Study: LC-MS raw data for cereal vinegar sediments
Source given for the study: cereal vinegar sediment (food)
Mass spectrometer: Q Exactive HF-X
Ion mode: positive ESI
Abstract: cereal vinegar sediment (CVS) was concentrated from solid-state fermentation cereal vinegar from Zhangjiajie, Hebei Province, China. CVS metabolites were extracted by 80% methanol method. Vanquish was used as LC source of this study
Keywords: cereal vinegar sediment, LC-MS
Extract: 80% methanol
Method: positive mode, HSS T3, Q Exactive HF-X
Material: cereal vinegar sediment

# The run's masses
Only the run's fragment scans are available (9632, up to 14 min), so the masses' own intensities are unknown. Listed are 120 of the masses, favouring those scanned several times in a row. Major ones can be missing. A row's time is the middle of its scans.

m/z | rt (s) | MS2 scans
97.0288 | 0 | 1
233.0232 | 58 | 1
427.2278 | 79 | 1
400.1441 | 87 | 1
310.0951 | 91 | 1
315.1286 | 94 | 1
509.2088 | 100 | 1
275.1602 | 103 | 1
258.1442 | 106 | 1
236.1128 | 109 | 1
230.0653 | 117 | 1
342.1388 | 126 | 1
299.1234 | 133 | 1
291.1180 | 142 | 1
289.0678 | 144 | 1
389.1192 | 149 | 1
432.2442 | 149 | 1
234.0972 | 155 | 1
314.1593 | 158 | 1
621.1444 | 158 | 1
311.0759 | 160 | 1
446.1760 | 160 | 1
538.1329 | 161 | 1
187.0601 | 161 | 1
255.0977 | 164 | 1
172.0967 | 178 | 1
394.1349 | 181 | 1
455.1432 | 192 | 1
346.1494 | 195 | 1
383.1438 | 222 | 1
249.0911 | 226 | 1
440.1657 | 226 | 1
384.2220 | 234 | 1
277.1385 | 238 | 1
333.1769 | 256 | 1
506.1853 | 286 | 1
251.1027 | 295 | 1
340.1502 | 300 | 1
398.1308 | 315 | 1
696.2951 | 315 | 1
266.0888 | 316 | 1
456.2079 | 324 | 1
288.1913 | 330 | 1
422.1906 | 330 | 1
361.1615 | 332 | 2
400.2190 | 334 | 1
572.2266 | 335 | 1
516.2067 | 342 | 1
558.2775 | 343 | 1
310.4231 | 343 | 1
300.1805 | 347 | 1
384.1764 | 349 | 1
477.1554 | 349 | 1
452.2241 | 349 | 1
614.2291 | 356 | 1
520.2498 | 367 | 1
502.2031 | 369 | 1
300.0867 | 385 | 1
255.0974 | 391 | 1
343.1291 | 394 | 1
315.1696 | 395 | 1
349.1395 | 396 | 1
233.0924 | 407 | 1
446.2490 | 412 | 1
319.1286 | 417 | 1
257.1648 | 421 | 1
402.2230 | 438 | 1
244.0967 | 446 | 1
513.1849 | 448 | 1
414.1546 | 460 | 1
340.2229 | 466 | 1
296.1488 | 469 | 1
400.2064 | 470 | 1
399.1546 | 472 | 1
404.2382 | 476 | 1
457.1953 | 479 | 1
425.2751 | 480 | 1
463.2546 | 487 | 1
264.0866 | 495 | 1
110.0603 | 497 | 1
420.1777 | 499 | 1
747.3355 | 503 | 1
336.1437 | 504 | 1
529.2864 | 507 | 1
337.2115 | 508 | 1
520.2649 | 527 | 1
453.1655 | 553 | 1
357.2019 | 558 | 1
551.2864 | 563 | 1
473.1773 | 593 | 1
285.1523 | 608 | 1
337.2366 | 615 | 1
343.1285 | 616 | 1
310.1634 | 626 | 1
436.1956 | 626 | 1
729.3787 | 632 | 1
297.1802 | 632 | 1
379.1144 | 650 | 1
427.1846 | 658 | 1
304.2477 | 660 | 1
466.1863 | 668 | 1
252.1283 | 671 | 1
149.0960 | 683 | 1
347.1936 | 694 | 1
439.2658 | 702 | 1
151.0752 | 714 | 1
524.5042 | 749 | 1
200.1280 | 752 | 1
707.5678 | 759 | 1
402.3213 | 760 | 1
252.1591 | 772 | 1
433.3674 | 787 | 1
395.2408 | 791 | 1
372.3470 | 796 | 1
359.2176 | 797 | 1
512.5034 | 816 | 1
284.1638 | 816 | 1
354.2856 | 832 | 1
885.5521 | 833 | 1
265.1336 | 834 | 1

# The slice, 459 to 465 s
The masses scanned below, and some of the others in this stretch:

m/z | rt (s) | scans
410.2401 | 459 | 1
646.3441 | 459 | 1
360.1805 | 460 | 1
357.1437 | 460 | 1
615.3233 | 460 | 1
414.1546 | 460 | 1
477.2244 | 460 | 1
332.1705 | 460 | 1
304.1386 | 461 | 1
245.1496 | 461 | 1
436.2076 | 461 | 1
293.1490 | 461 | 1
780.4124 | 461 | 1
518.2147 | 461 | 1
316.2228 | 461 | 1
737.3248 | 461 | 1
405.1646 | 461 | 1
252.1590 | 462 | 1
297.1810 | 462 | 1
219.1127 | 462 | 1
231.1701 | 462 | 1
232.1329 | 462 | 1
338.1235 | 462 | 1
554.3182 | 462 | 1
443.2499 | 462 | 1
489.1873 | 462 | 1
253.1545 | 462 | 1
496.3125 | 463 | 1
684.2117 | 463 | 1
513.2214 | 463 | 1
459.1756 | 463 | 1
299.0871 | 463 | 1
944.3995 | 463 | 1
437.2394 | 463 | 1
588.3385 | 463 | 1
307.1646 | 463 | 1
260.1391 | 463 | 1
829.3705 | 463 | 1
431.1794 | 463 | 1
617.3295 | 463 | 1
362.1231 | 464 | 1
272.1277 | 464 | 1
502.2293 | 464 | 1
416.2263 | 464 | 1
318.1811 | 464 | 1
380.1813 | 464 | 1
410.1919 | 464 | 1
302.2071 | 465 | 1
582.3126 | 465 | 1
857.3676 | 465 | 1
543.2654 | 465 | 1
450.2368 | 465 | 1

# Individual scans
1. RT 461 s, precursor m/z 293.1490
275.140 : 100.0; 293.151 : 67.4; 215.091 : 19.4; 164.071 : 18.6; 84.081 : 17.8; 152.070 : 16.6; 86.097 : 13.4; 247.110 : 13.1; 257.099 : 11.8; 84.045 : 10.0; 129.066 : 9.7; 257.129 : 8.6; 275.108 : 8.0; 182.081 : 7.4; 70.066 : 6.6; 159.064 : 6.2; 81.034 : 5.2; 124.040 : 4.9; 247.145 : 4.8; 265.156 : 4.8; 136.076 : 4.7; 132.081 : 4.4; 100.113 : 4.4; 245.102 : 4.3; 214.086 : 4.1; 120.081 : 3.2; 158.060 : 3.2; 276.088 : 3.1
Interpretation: Ion formula probably C15H21N2O4+. Another ion of the same compound would help confirm this.

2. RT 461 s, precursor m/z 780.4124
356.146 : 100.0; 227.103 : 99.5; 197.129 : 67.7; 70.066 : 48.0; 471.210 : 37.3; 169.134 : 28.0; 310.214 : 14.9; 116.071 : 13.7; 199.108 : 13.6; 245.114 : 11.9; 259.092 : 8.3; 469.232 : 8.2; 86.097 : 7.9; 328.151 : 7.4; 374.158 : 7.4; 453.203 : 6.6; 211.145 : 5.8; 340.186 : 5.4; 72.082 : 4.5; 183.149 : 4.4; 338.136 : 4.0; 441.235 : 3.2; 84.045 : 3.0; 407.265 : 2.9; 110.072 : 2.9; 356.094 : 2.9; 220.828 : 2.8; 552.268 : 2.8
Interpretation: Likely formula C36H57N7O12 ([M+H]+, ion C36H58N7O12+). Class: Polypeptides.

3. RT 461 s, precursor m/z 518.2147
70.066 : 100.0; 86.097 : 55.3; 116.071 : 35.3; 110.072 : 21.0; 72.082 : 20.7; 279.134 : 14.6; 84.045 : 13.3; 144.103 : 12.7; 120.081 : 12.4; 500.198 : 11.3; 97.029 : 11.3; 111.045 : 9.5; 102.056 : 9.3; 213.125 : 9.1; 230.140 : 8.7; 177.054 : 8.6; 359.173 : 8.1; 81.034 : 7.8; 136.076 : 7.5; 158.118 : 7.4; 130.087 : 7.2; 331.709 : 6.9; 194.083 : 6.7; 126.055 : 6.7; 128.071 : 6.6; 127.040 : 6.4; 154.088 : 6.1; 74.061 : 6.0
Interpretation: Fragments with one fitting formula: 116.071 C5H10NO2+, 110.072 C5H8N3+, 86.097 C5H12N+, 72.082 C4H10N+, 70.066 C4H8N+. Commonly read as 110.072 (histidine immonium), 86.097 (leucine or isoleucine immonium), 70.066 (proline immonium), though other structures fit.

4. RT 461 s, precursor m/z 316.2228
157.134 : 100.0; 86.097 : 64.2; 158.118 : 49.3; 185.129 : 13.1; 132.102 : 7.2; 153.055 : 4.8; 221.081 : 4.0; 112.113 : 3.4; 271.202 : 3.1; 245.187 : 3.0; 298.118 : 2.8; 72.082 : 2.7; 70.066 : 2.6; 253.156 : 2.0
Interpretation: Assigned product ions: 158.118 C8H16NO2+, 157.134 C8H17N2O+, 86.097 C5H12N+. Likely formula C15H29N3O4 ([M+H]+, ion C15H30N3O4+).

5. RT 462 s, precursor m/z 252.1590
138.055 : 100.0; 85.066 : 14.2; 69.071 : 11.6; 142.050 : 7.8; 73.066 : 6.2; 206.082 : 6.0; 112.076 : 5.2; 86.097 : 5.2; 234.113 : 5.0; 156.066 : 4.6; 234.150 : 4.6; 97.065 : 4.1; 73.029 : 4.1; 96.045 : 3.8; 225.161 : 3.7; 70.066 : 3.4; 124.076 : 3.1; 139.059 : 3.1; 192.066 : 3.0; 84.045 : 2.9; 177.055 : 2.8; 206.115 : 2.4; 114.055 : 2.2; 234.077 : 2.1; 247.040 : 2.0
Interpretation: Likely formula C14H21NO3 ([M+H]+, ion C14H22NO3+).

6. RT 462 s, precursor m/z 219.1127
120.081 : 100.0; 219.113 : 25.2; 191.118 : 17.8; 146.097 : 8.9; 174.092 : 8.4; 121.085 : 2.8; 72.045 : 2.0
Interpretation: Ion formula C12H15N2O2+; adduct and structure open.

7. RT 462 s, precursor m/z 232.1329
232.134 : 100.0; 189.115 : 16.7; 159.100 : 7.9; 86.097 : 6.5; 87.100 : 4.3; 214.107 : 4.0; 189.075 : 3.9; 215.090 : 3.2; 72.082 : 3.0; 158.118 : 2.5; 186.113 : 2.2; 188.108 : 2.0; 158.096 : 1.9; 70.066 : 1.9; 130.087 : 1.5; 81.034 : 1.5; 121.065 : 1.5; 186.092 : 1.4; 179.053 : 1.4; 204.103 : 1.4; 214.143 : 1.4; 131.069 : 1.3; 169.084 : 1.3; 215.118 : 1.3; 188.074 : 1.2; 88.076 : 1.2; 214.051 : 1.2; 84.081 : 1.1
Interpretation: Ion formula C14H18NO2+; adduct and structure open.

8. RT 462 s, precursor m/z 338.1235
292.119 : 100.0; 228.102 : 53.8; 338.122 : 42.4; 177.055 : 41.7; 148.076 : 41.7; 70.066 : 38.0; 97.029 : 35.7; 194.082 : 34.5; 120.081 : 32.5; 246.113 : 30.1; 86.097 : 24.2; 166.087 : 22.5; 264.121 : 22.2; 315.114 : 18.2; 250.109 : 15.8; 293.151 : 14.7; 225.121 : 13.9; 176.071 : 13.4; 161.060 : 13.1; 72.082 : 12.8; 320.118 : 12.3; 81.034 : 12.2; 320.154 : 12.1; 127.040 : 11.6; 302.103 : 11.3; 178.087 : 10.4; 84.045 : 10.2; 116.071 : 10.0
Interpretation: Ion formula C16H20NO7+; adduct and structure open. Class: Carboxylic acids and derivatives.

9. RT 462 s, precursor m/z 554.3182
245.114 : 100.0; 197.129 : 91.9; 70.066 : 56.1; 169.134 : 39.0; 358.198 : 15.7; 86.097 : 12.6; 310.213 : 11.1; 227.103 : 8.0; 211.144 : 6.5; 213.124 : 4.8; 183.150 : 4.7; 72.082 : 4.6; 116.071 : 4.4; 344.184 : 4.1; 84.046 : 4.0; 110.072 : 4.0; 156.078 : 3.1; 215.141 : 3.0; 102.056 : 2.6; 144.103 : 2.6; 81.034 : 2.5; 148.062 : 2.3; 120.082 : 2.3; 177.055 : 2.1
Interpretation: Assigned ions: 245.114 C10H17N2O5+, 197.129 C10H17N2O2+. Likely formula C26H43N5O8 ([M+H]+, ion C26H44N5O8+).

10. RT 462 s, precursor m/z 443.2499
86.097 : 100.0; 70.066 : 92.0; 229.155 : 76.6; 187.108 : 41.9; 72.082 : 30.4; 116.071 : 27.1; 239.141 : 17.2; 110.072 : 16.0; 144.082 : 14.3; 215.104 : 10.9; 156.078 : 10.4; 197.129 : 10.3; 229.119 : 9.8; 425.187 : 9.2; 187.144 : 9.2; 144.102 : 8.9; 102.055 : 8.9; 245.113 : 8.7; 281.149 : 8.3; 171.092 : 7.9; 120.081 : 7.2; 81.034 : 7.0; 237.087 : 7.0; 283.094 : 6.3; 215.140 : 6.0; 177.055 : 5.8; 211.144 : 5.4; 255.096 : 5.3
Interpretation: Fragment formulas: 86.097 C5H12N+, 70.066 C4H8N+. Likely formula C20H34N4O7 ([M+H]+, ion C20H35N4O7+).

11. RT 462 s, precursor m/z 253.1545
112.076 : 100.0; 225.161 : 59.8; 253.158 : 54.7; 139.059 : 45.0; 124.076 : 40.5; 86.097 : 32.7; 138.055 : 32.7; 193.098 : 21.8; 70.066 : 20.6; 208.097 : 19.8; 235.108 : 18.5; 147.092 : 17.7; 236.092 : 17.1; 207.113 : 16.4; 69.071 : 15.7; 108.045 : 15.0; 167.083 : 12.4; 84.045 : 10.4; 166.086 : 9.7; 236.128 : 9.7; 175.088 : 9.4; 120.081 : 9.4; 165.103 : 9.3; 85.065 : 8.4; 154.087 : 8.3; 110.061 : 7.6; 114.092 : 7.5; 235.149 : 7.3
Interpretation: Neutral losses: CO to 225.161, C2H7N to 208.097, C2H6O to 207.113. Fragments with one fitting formula: 138.055 C7H8NO2+, 124.076 C7H10NO+, 112.076 C6H10NO+, 86.097 C5H12N+, 70.066 C4H8N+. Commonly read as 86.097 (leucine or isoleucine immonium), 70.066 (proline immonium), though other structures fit.

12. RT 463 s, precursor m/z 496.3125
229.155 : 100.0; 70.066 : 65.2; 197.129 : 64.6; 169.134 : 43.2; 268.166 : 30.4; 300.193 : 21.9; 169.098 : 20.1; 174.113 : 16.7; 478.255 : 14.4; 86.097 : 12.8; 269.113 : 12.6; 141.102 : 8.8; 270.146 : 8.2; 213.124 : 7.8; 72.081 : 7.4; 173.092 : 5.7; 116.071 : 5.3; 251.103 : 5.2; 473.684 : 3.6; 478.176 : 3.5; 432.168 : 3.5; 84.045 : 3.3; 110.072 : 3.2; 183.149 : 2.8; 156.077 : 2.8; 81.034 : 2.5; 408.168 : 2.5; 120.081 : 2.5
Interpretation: Likely formula C24H41N5O6 ([M+H]+, ion C24H42N5O6+).

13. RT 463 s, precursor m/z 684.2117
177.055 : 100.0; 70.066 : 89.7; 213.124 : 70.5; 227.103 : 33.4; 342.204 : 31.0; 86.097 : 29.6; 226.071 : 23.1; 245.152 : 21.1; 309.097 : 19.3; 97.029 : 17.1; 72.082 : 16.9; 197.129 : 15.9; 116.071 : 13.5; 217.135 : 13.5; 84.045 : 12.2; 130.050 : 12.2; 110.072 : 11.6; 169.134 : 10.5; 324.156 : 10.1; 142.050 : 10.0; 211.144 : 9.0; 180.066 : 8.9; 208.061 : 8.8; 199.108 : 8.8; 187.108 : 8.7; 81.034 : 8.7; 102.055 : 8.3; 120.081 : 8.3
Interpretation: Assigned ions: 177.055 C10H9O3+, 70.066 C4H8N+. Formula C36H26FN9O5 ([M+H]+), rings plus double bonds: 28. No structure assigned.

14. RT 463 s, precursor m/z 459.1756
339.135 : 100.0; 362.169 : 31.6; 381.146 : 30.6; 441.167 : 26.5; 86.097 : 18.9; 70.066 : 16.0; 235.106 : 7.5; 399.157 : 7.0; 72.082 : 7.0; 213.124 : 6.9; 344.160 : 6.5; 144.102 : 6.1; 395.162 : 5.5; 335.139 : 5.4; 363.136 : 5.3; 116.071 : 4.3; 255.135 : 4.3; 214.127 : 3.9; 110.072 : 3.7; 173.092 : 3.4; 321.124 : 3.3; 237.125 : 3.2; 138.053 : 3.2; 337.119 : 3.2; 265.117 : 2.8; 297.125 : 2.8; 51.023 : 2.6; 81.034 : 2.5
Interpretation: Likely formula C23H26N2O8 ([M+H]+, ion C23H27N2O8+).

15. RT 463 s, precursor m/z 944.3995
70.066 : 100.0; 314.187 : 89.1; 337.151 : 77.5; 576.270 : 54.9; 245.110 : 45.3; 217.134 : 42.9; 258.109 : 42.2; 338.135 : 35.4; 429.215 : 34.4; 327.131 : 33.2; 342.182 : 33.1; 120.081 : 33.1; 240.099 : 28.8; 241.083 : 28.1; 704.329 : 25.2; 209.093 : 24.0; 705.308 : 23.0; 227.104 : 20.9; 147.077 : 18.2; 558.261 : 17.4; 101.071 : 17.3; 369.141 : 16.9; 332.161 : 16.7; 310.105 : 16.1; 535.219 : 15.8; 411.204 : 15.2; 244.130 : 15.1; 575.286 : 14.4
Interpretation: Fragments with one fitting formula: 147.077 C5H11N2O3+, 120.081 C8H10N+, 101.071 C4H9N2O+, 70.066 C4H8N+. Commonly read as 120.081 (phenylalanine immonium), 70.066 (proline immonium), though other structures fit.

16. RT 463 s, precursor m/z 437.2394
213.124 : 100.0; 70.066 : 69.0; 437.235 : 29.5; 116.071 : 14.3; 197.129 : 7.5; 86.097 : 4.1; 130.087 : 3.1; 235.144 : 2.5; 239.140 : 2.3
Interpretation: Likely formula C21H32N4O6 ([M+H]+, ion C21H33N4O6+). Class: Polypeptides.
Possible structures for C21H32N4O6 [M+H]+ (probability):
0.07 CCC(C)C(NC(=O)C1CCC(=O)N1)C(=O)N1CCCC1C(=O)N1CCCC1C(=O)O (in silico)
0.04 CC(C)CC(NC(=O)C1CCC(=O)N1)C(=O)N1CCCC1C(=O)N1CCCC1C(=O)O (in silico)
0.89 something else

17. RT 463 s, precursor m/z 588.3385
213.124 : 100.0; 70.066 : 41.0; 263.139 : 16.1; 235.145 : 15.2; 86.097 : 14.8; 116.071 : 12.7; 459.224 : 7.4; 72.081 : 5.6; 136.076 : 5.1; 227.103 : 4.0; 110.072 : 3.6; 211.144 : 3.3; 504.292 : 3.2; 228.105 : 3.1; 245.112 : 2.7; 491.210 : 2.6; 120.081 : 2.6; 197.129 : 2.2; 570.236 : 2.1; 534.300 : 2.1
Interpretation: Likely formula C30H45N5O7 ([M+H]+, ion C30H46N5O7+).
Possible structures for C30H45N5O7 [M+H]+ (probability):
0.14 CCC(C)C(NC(=O)C(NC(=O)C(N)Cc1ccc(O)cc1)C(C)C)C(=O)N1CCCC1C(=O)N1CCCC1C(=O)O (in silico)
0.07 CC(C)CC(NC(=O)C(NC(=O)C(N)Cc1ccc(O)cc1)C(C)C)C(=O)N1CCCC1C(=O)N1CCCC1C(=O)O (in silico)
0.79 something else

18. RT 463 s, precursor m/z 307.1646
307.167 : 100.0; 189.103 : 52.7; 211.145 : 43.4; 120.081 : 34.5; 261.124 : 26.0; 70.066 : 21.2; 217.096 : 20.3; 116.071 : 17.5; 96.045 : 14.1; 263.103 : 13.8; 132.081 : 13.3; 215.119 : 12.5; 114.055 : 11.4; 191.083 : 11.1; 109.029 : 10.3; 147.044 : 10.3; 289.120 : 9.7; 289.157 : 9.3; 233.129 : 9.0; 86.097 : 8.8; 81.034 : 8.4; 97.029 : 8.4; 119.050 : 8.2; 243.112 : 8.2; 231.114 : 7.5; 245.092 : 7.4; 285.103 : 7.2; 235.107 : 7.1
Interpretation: Assigned ions: 261.124 C14H17N2O3+, 211.145 C11H19N2O2+, 189.103 C11H13N2O+, 120.081 C8H10N+. Ion formula probably C16H23N2O4+.

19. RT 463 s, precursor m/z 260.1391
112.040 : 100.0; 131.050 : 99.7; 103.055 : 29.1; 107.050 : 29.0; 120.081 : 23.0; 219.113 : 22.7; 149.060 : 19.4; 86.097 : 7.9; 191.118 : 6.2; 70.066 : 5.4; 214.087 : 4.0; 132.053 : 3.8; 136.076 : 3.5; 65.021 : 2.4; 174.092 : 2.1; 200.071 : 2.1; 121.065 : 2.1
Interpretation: Ion formula probably C14H18N3O2+.

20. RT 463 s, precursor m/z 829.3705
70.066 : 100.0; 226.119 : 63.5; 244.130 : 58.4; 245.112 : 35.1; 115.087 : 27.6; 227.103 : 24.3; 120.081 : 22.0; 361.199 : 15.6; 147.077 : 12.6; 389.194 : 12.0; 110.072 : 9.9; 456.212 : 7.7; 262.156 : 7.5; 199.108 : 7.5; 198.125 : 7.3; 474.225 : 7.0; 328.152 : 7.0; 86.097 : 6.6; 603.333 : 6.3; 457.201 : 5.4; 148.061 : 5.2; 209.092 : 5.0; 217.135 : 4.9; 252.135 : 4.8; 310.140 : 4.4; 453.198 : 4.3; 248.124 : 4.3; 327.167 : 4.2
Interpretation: Ion formula probably C38H53N8O13+.

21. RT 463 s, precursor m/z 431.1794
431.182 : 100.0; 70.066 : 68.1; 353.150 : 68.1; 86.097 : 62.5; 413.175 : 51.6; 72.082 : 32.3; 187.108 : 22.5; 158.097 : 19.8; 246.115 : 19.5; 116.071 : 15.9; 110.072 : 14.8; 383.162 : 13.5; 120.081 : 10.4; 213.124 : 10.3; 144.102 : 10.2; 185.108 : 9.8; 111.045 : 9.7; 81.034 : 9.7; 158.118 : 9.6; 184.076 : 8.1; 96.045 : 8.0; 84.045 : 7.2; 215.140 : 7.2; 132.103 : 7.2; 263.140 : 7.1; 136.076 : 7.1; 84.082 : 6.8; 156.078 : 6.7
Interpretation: Fragments with one fitting formula: 158.097 C11H12N+, 116.071 C5H10NO2+, 86.097 C5H12N+, 72.082 C4H10N+, 70.066 C4H8N+. Commonly read as 70.066 (proline immonium), though other structures fit.

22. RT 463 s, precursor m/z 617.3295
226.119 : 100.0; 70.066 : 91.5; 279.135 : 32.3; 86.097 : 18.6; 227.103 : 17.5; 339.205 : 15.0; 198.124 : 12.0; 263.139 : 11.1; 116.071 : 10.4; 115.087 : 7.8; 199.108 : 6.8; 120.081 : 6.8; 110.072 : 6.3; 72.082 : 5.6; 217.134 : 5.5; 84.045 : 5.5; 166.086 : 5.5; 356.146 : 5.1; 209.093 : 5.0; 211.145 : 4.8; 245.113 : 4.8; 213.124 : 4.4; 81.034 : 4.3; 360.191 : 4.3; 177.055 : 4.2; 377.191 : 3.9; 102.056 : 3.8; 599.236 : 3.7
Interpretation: Assigned ions: 279.135 C14H19N2O4+, 226.119 C10H16N3O3+, 86.097 C5H12N+, 70.066 C4H8N+. Likely formula C30H44N6O8 ([M+H]+, ion C30H45N6O8+).
Possible structures for C30H44N6O8 [M+H]+ (probability):
0.11 CCC(C)C(NC(=O)C(CCC(N)=O)NC(=O)C1CCCN1)C(=O)N1CCCC1C(=O)NC(Cc1ccc(O)cc1)C(=O)O (in silico)
0.04 CCC(C)C(NC(=O)C(C)NC(=O)C1CCCN1C(=O)CN)C(=O)N1CCCC1C(=O)NC(Cc1ccc(O)cc1)C(=O)O
0.85 something else

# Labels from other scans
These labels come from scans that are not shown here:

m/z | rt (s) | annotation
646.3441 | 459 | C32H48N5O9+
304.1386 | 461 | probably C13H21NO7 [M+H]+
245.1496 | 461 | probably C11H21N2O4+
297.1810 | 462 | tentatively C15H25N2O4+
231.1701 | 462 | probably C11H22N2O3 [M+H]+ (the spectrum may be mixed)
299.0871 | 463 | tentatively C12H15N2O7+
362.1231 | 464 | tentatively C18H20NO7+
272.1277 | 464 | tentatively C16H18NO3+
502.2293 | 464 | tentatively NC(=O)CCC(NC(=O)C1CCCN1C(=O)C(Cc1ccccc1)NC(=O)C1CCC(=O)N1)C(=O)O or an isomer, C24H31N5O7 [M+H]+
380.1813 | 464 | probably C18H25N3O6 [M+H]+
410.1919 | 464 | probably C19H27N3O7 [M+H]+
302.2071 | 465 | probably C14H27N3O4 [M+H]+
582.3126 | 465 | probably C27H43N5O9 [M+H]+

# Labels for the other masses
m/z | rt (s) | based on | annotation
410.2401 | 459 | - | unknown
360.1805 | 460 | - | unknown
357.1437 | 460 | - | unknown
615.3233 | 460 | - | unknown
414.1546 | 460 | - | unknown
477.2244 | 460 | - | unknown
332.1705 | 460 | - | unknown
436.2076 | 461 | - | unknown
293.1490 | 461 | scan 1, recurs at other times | tentatively C15H21N2O4+ (perhaps background, or a peak's tail)
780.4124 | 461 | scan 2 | probably C36H57N7O12 [M+H]+
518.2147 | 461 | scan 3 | unknown
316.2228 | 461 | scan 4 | probably C15H29N3O4 [M+H]+
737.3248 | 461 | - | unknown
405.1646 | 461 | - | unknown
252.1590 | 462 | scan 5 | probably C14H21NO3 [M+H]+
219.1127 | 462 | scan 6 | C12H15N2O2+
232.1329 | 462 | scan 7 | C14H18NO2+
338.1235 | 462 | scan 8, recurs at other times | C16H20NO7+ (perhaps background, or a peak's tail)
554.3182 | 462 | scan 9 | probably C26H43N5O8 [M+H]+
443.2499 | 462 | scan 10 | probably C20H34N4O7 [M+H]+
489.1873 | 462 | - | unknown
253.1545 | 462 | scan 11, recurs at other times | unknown (perhaps background, or a peak's tail)
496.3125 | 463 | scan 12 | probably C24H41N5O6 [M+H]+
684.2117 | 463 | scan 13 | probably C36H26FN9O5 [M+H]+
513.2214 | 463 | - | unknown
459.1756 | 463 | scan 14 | probably C23H26N2O8 [M+H]+
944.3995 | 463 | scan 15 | unknown
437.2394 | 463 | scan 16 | probably C21H32N4O6 [M+H]+
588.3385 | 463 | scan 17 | probably C30H45N5O7 [M+H]+
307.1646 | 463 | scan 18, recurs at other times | tentatively C16H23N2O4+ (perhaps background, or a peak's tail)
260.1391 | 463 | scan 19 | tentatively C14H18N3O2+
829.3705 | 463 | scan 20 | tentatively C38H53N8O13+
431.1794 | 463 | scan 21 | unknown
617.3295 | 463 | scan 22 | probably C30H44N6O8 [M+H]+
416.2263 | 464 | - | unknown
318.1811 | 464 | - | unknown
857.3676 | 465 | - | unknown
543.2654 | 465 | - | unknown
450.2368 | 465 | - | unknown